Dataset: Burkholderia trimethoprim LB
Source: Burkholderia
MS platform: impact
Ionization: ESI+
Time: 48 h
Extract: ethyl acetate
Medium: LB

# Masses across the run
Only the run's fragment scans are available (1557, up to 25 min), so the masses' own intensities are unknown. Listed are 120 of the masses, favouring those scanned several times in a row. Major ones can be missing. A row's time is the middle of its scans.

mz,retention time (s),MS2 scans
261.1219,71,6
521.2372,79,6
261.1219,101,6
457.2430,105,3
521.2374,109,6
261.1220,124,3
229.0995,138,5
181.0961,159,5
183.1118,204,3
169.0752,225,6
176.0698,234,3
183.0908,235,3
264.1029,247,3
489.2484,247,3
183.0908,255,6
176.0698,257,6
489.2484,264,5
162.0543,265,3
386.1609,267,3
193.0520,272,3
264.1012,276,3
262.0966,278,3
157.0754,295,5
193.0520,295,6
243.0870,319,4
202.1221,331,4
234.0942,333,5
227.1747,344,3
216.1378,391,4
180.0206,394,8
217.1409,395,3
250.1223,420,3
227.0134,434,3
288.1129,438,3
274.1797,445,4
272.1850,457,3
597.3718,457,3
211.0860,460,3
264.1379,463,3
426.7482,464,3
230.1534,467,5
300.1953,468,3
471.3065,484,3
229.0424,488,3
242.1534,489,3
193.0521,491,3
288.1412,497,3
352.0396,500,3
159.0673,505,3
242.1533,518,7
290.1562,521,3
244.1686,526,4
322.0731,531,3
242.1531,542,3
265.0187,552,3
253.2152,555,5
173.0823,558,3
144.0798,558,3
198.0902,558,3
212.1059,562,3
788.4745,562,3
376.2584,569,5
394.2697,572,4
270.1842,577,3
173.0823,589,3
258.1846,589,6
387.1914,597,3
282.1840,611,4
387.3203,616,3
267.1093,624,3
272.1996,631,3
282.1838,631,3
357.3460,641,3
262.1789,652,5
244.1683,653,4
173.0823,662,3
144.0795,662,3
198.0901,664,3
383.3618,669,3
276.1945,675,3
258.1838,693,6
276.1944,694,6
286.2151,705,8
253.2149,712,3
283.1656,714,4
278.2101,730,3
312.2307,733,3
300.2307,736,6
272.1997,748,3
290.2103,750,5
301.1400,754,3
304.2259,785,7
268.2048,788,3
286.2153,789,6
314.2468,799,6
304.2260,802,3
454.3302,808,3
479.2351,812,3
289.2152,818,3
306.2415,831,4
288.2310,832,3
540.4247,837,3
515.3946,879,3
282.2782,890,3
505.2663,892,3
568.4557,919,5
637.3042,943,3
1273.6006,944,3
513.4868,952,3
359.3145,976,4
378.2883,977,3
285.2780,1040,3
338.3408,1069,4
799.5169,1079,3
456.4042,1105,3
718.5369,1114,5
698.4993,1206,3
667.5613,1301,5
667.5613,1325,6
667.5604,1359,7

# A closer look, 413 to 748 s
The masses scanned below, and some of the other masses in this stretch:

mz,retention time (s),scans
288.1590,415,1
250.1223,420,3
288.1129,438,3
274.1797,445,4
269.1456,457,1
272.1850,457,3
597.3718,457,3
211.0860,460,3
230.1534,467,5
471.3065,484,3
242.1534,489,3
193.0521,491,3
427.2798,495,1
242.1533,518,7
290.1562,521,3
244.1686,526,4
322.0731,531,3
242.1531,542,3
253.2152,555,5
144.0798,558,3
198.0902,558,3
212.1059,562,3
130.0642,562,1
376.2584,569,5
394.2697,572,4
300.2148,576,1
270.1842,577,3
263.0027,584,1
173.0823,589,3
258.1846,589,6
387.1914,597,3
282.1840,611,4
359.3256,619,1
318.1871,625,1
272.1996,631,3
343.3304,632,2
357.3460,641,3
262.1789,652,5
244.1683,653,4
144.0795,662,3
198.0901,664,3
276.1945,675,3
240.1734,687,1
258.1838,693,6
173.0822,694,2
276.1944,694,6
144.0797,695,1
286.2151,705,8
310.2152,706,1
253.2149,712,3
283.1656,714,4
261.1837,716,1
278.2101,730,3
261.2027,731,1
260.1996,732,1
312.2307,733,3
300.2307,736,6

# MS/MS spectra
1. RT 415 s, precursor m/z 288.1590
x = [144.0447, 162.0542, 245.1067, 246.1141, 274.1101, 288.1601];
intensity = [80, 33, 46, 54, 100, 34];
Tentative composition C17H22NO3+.

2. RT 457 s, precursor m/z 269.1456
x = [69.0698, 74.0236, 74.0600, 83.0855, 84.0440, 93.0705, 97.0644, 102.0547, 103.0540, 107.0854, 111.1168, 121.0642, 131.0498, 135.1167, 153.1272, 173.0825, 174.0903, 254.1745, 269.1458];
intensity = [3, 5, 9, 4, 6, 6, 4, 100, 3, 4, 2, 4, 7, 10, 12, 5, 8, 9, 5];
Fragments with one fitting formula: 102.0547 C4H8NO2+, 84.0440 C4H6NO+, 74.0600 C3H8NO+. No confident formula. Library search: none.

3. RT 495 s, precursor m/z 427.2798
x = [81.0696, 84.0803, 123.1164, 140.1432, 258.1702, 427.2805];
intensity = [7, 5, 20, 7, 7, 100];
Fragments with one fitting formula: 140.1432 C9H18N+, 123.1164 C9H15+, 84.0803 C5H10N+, 81.0696 C6H9+. Commonly read as 84.0803 (lysine or pipecolate immonium), though other structures fit. Formula candidates: C22H39N2O6+, score 0.20. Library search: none.

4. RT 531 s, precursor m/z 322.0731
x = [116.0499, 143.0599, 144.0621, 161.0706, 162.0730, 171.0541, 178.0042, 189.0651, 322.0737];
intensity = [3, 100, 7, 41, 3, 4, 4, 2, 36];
C18H13ClN3O+; most likely C18H12ClN3O as [M+H]+. No structure assigned. Confidence 0.94.
Peaks: 143.0599 C9H7N2+ (loss of C9H6ClNO); 161.0706 C9H9N2O+ (loss of C9H4ClN); 178.0042 C9H5ClNO+ (loss of C9H8N2); 322.0737 C18H13ClN3O+ precursor

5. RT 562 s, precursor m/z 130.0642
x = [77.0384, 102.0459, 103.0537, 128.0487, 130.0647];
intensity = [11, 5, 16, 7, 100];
Ion formula C9H8N+; adduct and structure open. Confidence 1.00.
Peaks: 77.0384 C6H5+ (loss of C3H3N); 102.0459 C8H6+•; 103.0537 C8H7+ (loss of HCN); 130.0647 C9H8N+ precursor

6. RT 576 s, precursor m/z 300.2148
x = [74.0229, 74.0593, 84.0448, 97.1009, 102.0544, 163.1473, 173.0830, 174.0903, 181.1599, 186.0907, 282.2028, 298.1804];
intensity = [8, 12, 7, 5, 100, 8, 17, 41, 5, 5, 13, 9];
[M+H]+ of C16H29NO4; a weak lead is 3-hydroxy-C12 homoserine lactone, CCCCCCCCCC(O)CC(=O)NC1CCOC1=O or something close to it. Confidence 0.61.
Peaks: 74.0229 C2H4NO2+; 74.0593 C3H8NO+; 84.0448 C4H6NO+; 97.1009 C7H13+; 102.0544 C4H8NO2+ (loss of C12H22O2); 163.1473 C12H19+ (loss of C4H11NO4)

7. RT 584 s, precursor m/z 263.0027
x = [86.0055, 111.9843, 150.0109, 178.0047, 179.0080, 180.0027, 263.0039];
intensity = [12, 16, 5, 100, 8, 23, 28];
C12H8ClN2OS+; most likely C12H7ClN2OS as [M+H]+. No structure assigned. Confidence 0.99. Likely class: Indoles and derivatives.
Peaks: 86.0055 C3H4NS+ (loss of C9H4ClNO); 111.9843 C4H2NOS+ (loss of C8H6ClN); 150.0109 C8H5ClN+ (loss of C4H3NOS); 178.0047 C9H5ClNO+ (loss of C3H3NS); 263.0039 C12H8ClN2OS+ precursor

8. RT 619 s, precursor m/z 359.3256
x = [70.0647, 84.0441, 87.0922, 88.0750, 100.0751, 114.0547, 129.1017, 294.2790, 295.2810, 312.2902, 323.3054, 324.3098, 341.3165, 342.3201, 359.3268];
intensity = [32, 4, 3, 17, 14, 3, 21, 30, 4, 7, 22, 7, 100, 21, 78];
Tentative composition C20H43N2O3+. Confidence 0.68.
Peaks: 70.0647 C4H8N+; 84.0441 C4H6NO+; 88.0750 C4H10NO+; 100.0751 C5H10NO+; 129.1017 C6H13N2O+; 294.2790 C19H36NO+; 312.2902 C19H38NO2+ (loss of CH5NO); 323.3054 C20H39N2O+ (loss of 2 H2O); 341.3165 C20H41N2O2+ (loss of H2O); 359.3268 C20H43N2O3+ precursor

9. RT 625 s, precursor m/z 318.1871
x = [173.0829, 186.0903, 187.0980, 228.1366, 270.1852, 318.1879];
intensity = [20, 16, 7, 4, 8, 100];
Level 4: C19H27NOS | [M+H]+.
Peaks: 173.0829 C11H11NO+•; 186.0903 C12H12NO+ (loss of C7H16S); 187.0980 C12H13NO+•; 228.1366 C15H18NO+ (loss of C4H10S); 270.1852 C18H24NO+ (loss of CH4S); 318.1879 C19H28NOS+ precursor

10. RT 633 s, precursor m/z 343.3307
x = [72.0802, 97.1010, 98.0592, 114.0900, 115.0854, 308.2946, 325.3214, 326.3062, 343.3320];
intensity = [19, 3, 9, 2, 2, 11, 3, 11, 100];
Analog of 3-hydroxylauroyl putrescine (CCCCCCCCCC(O)CC(=O)NCCCCN); mass difference +56.0626, +C4H8. Formula C20H42N2O2, [M+H]+. Most simply C4H8 more (longer chain), position undetermined.
Peaks: 72.0802 C4H10N+; 97.1010 C7H13+; 98.0592 C5H8NO+; 114.0900 C6H12NO+; 115.0854 C5H11N2O+; 308.2946 C20H38NO+ (loss of H2O + NH3); 325.3214 C20H41N2O+ (loss of H2O); 326.3062 C20H40NO2+ (loss of NH3); 343.3320 C20H43N2O2+ precursor

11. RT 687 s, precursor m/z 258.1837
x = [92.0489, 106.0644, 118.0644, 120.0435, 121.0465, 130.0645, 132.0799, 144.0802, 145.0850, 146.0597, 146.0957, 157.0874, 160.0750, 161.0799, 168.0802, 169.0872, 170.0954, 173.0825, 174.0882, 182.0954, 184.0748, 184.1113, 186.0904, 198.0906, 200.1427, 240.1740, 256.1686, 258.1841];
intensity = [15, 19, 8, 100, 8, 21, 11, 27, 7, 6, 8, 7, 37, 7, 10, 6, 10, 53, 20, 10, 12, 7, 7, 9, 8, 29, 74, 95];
Ion formula C17H24NO+; adduct and structure open. Confidence 0.91.
Peaks: 92.0489 C6H6N+ (loss of C11H18O); 106.0644 C7H8N+ (loss of C10H16O); 118.0644 C8H8N+ (loss of C9H16O); 120.0435 C7H6NO+ (loss of C10H18); 130.0645 C9H8N+ (loss of C8H16O); 132.0799 C9H10N+ (loss of C8H14O); 144.0802 C10H10N+ (loss of C7H14O); 146.0597 C9H8NO+ (loss of C8H16); 146.0957 C10H12N+ (loss of C7H12O); 160.0750 C10H10NO+ (loss of C7H14); 170.0954 C12H12N+ (loss of C5H12O); 173.0825 C11H11NO+•; 184.1113 C13H14N+ (loss of C4H10O); 186.0904 C12H12NO+ (loss of C5H12); 200.1427 C14H18N+ (loss of C3H6O); 240.1740 C17H22N+ (loss of H2O); 258.1841 C17H24NO+ precursor

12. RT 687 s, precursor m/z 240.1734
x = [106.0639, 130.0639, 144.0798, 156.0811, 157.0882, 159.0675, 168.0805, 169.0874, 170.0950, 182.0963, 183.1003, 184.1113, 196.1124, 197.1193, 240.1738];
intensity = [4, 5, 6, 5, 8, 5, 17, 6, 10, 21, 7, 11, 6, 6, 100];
Ion formula C17H22N+; adduct and structure open. Confidence 0.99.
Peaks: 106.0639 C7H8N+ (loss of C10H14); 130.0639 C9H8N+ (loss of C8H14); 144.0798 C10H10N+ (loss of C7H12); 156.0811 C11H10N+ (loss of C6H12); 157.0882 C11H11N+•; 168.0805 C12H10N+ (loss of C5H12); 169.0874 C12H11N+•; 170.0950 C12H12N+ (loss of C5H10); 182.0963 C13H12N+ (loss of C4H10); 184.1113 C13H14N+ (loss of C4H8); 196.1124 C14H14N+ (loss of C3H8); 197.1193 C14H15N+•; 240.1738 C17H22N+ precursor

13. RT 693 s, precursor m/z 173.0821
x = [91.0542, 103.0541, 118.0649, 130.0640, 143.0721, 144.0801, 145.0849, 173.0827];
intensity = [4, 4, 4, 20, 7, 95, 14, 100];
Fragments with one fitting formula: 144.0801 C10H10N+, 130.0640 C9H8N+. Commonly read as 130.0640 (indole methylene), though other structures fit. No confident formula. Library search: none.

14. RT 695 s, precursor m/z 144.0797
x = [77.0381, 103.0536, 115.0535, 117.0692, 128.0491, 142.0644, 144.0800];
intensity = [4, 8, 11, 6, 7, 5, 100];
[M+H]+ of C10H9N. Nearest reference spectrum 2-Methylquinoline, Cc1ccc2ccccc2n1; the fit is partial, so an isomer is as likely. Class: Organoheterocyclic compounds / Quinolines and derivatives.
Peaks: 77.0381 C6H5+ (loss of C4H5N); 103.0536 C8H7+ (loss of C2H3N); 115.0535 C9H7+ (loss of CH3N); 117.0692 C9H9+ (loss of HCN); 128.0491 C9H6N+ (loss of CH4); 144.0800 C10H10N+ precursor

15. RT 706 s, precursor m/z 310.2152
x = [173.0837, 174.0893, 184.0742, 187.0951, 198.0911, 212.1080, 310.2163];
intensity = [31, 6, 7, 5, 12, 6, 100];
C21H28NO+; most likely C21H27NO as [M+H]+. No structure assigned. Confidence 0.94. Likely class: Quinolines and derivatives.
Chance of each structure for C21H27NO [M+H]+: CC(C)=CCCC(C)=CCCc1[nH]c2ccccc2c(=O)c1C (0.39); 1-methyl-2-undeca-1,5-dienylquinolin-4-one, CCCCCC=CCCC=Cc1cc(=O)c2ccccc2n1C (0.04); CJ-13, CC(C)=CCCC(C)=CCc1c(C)c(=O)c2ccccc2n1C (0.04); something else (0.53)
Peaks: 173.0837 C11H11NO+•; 198.0911 C13H12NO+ (loss of C8H16); 310.2163 C21H28NO+ precursor

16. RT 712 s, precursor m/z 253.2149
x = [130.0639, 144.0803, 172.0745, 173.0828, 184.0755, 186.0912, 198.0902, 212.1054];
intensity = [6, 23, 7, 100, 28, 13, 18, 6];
No confident formula. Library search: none.

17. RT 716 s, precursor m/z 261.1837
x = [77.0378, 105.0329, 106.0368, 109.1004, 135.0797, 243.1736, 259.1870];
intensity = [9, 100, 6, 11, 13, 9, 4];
Ion formula C17H25O2+; adduct and structure open. Confidence 0.99.
Peaks: 77.0378 C6H5+ (loss of C11H20O2); 105.0329 C7H5O+ (loss of C10H20O); 109.1004 C8H13+ (loss of C9H12O2); 135.0797 C9H11O+ (loss of C8H14O); 243.1736 C17H23O+ (loss of H2O)

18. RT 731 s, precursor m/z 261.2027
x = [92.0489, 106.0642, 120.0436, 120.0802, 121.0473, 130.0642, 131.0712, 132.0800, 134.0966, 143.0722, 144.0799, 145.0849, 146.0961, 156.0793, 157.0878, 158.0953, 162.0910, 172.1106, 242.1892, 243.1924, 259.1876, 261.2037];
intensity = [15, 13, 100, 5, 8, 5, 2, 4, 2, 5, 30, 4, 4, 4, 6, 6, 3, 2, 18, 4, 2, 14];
Tentative composition C17H26NO+. What was isolated is the M+1 isotope of that ion. Confidence 0.88.

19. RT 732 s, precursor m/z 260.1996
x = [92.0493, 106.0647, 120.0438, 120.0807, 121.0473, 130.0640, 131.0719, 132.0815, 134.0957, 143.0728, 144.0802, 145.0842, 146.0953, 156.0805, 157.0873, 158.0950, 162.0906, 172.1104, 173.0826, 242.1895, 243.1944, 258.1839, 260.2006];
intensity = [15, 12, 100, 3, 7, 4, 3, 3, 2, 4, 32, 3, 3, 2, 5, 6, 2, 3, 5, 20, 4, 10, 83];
Ion formula C17H26NO+; adduct and structure open. Confidence 0.98.
Peaks: 92.0493 C6H6N+ (loss of C11H20O); 106.0647 C7H8N+ (loss of C10H18O); 120.0438 C7H6NO+ (loss of C10H20); 130.0640 C9H8N+ (loss of C8H18O); 144.0802 C10H10N+ (loss of C7H16O); 158.0950 C11H12N+ (loss of C6H14O); 242.1895 C17H24N+ (loss of H2O); 260.2006 C17H26NO+ precursor

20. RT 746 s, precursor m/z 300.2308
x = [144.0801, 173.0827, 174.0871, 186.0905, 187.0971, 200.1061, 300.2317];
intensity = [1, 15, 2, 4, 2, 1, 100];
C20H30NO+; most likely C20H29NO as [M+H]+. No structure assigned. Confidence 0.95. Likely class: Quinolines and derivatives.
Chance of each structure for C20H29NO [M+H]+: 2-decyl-3-methyl-1H-quinolin-4-one, CCCCCCCCCCc1[nH]c2ccccc2c(=O)c1C (in silico) (0.19); 2-Undecyl-4(1H)-quinolinone, CCCCCCCCCCCc1cc(=O)c2ccccc2[nH]1 (0.04); CCCCCCCCCCc1cc(OC)c2ccccc2n1 (0.04); 2-(6,7-dimethyloctyl)-3-methyl-1H-quinolin-4-one, Cc1c(CCCCCC(C)C(C)C)[nH]c2ccccc2c1=O (0.04); 1-methyl-2-n-decylquinolin-4(1h)-one, CCCCCCCCCCc1cc(=O)c2ccccc2n1C (0.03); something else (0.66)
Peaks: 144.0801 C10H10N+ (loss of C10H20O); 173.0827 C11H11NO+•; 186.0905 C12H12NO+ (loss of C8H18); 200.1061 C13H14NO+ (loss of C7H16); 300.2317 C20H30NO+ precursor

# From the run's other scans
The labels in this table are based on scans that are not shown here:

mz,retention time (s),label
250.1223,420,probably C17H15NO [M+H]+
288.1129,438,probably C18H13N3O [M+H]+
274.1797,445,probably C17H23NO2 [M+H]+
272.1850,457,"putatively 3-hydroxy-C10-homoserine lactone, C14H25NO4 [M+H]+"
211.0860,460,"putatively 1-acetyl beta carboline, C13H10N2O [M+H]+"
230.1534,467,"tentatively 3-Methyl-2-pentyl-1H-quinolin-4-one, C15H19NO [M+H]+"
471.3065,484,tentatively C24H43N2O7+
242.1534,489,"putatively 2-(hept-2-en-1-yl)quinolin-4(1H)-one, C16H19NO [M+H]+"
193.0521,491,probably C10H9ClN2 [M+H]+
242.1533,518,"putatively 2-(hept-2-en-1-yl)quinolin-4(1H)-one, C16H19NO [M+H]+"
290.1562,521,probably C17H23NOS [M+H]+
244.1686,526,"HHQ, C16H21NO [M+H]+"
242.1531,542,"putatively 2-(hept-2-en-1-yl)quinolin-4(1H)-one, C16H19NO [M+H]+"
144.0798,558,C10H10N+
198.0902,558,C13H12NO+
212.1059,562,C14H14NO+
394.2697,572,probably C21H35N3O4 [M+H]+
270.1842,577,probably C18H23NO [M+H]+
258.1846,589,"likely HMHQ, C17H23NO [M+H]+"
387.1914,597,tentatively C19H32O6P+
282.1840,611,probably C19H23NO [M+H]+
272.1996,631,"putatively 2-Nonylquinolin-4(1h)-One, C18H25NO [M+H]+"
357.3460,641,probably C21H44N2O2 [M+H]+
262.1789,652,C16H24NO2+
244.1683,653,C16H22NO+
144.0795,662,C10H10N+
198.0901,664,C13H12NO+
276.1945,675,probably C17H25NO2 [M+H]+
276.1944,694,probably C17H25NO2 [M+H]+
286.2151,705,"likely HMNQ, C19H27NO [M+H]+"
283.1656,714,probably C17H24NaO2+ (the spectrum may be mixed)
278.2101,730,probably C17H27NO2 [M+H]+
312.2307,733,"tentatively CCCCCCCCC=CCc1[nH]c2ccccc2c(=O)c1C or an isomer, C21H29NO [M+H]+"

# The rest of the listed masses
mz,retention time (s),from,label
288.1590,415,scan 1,tentatively C17H22NO3+
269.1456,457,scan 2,not assigned
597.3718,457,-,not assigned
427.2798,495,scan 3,not assigned
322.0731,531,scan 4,probably C18H12ClN3O [M+H]+
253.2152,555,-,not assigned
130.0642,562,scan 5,C9H8N+
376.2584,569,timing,probably [M+H-H2O]+ of the molecule that gives 394.2697 (C21H35N3O4)
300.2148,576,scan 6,"tentatively 3-hydroxy-C12 homoserine lactone or an isomer, C16H29NO4 [M+H]+"
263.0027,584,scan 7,probably C12H7ClN2OS [M+H]+
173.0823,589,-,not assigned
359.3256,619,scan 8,tentatively C20H43N2O3+
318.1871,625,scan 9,probably C19H27NOS [M+H]+
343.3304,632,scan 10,probably C20H42N2O2 [M+H]+
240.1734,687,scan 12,C17H22N+
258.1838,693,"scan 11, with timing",probably [M+H-H2O]+ of the molecule that gives 276.1944 (C17H25NO2)
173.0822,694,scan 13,not assigned
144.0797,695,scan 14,"tentatively 2-Methylquinoline or an isomer, C10H9N [M+H]+"
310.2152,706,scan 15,probably C21H27NO [M+H]+
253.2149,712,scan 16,not assigned
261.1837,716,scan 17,C17H25O2+
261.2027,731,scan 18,perhaps an isotope peak of C17H26NO+
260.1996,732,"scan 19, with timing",probably [M+H-H2O]+ of the molecule that gives 278.2101 (C17H27NO2)
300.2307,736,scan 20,probably C20H29NO [M+H]+

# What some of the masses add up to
- At 572 s, 2 masses probably come from one molecule, C21H35N3O4: 394.2697 [M+H]+ and 376.2584 [M+H-H2O]+.
- At 694 s, 2 masses probably come from one molecule, C17H25NO2: 276.1944 [M+H]+ and 258.1838 [M+H-H2O]+.
- At 730 s, 2 masses probably come from one molecule, C17H27NO2: 278.2101 [M+H]+ and 260.1996 [M+H-H2O]+.